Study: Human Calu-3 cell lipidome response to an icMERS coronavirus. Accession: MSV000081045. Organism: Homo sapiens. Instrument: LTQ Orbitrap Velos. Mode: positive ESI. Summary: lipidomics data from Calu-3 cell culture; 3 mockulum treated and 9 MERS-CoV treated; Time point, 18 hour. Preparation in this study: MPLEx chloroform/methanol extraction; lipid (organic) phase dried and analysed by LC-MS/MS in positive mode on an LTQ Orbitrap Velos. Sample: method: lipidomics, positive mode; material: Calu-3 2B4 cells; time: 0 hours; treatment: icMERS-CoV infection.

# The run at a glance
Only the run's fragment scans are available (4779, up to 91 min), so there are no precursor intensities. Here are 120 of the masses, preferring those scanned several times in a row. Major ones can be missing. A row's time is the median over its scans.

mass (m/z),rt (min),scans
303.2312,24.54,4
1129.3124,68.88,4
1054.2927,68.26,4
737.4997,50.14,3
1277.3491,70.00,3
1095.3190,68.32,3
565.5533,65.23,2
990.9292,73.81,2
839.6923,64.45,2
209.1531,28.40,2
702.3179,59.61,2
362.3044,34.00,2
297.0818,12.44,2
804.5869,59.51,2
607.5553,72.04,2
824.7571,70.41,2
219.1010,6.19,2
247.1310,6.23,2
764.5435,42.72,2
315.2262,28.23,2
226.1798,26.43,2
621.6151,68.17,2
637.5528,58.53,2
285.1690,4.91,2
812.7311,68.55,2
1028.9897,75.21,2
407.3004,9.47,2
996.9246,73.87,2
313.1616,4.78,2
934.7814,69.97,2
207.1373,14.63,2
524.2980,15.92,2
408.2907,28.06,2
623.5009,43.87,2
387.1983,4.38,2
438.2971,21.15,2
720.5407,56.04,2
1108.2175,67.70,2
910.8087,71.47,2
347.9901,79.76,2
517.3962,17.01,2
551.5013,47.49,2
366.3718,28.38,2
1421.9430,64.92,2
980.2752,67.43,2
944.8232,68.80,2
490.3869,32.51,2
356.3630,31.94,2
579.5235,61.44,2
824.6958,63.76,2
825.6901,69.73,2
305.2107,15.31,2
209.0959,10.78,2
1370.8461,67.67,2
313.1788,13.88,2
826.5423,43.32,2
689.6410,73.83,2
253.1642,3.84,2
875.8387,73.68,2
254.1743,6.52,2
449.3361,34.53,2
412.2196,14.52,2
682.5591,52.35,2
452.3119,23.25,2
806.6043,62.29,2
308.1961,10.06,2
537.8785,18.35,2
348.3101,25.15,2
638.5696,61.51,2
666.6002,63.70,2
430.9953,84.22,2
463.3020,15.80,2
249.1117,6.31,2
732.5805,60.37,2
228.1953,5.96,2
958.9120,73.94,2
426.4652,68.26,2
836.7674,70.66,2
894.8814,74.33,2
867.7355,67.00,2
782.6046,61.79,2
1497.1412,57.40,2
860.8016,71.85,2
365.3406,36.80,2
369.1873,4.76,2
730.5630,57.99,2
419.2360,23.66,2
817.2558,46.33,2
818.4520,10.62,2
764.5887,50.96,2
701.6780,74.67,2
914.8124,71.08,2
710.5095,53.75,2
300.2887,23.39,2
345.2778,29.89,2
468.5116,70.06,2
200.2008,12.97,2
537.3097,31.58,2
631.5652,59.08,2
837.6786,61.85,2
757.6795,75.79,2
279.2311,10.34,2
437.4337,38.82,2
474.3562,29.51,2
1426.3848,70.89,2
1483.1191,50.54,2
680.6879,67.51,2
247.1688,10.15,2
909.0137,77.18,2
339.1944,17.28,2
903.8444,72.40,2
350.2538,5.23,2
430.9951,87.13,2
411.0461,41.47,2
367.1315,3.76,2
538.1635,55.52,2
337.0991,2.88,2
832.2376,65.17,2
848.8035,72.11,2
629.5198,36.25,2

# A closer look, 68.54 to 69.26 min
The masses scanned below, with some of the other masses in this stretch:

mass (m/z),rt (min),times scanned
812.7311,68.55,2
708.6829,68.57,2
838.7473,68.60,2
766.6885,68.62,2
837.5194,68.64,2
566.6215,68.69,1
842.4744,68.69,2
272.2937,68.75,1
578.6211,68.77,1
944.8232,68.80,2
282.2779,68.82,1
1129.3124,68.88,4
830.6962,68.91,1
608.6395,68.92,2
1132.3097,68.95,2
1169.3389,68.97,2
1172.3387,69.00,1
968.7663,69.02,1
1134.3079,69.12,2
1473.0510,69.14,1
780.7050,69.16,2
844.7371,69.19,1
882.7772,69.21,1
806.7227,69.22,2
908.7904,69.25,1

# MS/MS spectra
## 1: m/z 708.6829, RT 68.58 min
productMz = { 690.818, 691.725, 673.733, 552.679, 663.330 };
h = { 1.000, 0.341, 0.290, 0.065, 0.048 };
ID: Ion formula probably C45H90NO4+. This scan alone may not settle the call. Some main peaks are unassigned, so the spectrum may be mixed.

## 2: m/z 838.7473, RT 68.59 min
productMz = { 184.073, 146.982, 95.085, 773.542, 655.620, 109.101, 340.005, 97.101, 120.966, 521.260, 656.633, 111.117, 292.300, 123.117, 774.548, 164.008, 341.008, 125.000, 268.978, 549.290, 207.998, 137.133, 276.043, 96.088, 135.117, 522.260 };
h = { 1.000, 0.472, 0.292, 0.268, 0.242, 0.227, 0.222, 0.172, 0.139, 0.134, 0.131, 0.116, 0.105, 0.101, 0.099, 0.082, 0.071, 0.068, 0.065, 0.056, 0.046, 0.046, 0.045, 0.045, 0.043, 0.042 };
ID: Fragments with one fitting formula: 123.117 C9H15+, 111.117 C8H15+, 109.101 C8H13+, 97.101 C7H13+, 95.085 C7H11+.

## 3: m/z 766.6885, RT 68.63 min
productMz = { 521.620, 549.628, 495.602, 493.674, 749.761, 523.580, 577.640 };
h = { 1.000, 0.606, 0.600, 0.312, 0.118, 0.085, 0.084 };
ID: The ion is C47H92NO6+. This scan alone may not settle the call.

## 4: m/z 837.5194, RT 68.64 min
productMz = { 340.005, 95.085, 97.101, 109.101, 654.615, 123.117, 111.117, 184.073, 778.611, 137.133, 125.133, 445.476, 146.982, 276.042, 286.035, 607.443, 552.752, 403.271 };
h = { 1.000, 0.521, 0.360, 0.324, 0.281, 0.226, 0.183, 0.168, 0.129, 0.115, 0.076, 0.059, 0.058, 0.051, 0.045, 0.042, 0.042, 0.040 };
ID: Fragments with one fitting formula: 123.117 C9H15+, 111.117 C8H15+, 109.101 C8H13+, 97.101 C7H13+, 95.085 C7H11+.

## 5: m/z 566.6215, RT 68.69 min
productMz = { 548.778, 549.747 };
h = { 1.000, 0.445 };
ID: The ion is C38H80NO+. This scan alone may not settle the call.

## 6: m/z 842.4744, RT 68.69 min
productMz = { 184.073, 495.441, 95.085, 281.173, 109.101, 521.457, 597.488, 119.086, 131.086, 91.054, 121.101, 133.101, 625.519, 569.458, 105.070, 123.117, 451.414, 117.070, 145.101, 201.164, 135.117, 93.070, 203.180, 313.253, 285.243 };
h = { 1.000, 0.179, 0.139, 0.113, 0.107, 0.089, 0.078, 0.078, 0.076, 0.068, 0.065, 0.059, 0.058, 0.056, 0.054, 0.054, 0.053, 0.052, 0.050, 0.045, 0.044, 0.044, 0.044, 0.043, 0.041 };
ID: Fragments with one fitting formula: 131.086 C10H11+, 119.086 C9H11+, 109.101 C8H13+, 95.085 C7H11+, 91.054 C7H7+.

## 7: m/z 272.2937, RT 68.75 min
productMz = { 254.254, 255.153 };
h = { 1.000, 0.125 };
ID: Ion formula probably C17H38NO+. This scan alone may not settle the call. Some main peaks are unassigned, so the spectrum may be mixed.

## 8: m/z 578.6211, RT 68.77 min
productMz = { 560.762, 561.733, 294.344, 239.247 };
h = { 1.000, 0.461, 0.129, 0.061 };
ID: The ion is C39H80NO+. This scan alone may not settle the call.

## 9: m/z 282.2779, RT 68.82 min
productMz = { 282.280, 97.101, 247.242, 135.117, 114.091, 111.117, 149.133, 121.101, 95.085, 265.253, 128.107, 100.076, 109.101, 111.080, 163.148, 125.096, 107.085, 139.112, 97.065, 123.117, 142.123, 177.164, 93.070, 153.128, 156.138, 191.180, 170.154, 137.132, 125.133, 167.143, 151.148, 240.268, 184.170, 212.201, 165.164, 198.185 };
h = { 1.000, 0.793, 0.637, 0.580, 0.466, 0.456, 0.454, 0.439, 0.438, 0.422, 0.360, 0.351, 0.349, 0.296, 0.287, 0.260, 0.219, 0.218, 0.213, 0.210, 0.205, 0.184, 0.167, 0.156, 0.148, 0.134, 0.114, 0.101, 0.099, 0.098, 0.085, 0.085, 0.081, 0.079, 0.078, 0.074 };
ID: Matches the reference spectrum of FA 18:1 amide: C18H35NO, ion [M+H]+. Double-bond position and branching are not determined.

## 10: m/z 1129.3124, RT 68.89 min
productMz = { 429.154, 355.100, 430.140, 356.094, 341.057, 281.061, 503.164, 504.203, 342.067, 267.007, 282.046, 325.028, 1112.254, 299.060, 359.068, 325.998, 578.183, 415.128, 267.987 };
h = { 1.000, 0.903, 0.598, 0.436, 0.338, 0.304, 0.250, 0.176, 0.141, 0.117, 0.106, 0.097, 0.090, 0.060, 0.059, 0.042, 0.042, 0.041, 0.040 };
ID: Likely siloxane background ion. This scan alone may not settle the call.

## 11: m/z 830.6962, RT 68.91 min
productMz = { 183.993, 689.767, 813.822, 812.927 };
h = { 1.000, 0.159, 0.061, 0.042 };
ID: Ion formula probably C48H97NO7P+. This scan alone may not settle the call.

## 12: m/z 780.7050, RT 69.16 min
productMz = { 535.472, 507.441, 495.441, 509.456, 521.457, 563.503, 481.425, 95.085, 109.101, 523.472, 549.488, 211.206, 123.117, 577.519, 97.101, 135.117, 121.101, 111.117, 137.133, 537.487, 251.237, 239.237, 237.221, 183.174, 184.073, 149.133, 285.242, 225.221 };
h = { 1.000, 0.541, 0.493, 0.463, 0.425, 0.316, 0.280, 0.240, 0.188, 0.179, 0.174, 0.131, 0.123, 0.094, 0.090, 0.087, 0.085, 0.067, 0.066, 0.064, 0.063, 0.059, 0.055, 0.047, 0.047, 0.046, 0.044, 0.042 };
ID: triacylglycerol; TG 45:1; C48H90O6; [M+NH4]+.

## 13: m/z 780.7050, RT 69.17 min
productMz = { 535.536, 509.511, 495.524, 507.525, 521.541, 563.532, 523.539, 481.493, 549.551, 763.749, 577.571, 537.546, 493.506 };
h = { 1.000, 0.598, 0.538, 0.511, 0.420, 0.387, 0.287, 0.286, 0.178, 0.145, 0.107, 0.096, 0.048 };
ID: Ion formula probably C48H94NO6+. This scan alone may not settle the call.

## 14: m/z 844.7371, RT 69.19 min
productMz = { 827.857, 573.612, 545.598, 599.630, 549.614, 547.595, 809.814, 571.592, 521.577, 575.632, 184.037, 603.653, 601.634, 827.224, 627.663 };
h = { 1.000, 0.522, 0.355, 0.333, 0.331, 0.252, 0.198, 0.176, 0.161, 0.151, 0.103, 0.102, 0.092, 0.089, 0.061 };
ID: Ion formula probably C53H98NO6+.

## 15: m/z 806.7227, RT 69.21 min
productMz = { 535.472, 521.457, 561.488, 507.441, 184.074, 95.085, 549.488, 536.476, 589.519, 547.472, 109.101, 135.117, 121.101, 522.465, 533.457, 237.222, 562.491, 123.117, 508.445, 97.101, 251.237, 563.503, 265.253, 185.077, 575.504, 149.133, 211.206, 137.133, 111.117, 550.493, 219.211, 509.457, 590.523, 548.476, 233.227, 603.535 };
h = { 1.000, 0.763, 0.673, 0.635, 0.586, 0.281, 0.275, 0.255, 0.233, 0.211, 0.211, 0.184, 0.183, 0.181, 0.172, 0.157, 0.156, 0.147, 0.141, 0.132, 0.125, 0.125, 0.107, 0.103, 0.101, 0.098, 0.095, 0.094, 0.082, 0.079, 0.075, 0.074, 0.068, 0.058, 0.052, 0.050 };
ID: Lipid: TG 47:2 (C50H92O6, [M+NH4]+). Sum composition; the individual chains are not resolved.

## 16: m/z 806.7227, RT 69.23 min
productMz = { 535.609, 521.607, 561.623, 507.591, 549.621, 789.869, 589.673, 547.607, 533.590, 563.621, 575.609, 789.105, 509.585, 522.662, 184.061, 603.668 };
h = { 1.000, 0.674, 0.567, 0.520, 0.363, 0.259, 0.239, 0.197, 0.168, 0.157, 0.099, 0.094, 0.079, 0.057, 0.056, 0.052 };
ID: The ion is C50H96NO6+. This scan alone may not settle the call.

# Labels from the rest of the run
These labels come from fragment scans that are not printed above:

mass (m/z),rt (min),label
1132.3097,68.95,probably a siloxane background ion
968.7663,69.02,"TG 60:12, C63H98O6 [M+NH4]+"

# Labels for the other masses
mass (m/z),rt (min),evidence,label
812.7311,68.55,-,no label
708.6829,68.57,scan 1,tentatively C45H90NO4+ (the spectrum may be mixed)
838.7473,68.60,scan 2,no label
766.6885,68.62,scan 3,probably C47H92NO6+
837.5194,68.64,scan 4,no label
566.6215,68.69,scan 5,probably C38H80NO+
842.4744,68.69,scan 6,no label
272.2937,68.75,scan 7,tentatively C17H38NO+ (the spectrum may be mixed)
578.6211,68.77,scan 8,probably C39H80NO+
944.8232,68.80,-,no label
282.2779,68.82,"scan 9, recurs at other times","putatively FA 18:1 amide, C18H35NO [M+H]+, usually a lab contaminant (perhaps background, or a peak's tail)"
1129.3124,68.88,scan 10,probably a siloxane background ion
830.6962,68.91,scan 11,tentatively C48H97NO7P+
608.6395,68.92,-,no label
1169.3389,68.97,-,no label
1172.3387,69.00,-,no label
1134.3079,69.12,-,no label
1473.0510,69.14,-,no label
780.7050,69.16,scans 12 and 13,"TG 45:1, C48H90O6 [M+NH4]+"
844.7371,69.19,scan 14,tentatively C53H98NO6+
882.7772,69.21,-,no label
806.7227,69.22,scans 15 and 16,"TG 47:2, C50H92O6 [M+NH4]+"
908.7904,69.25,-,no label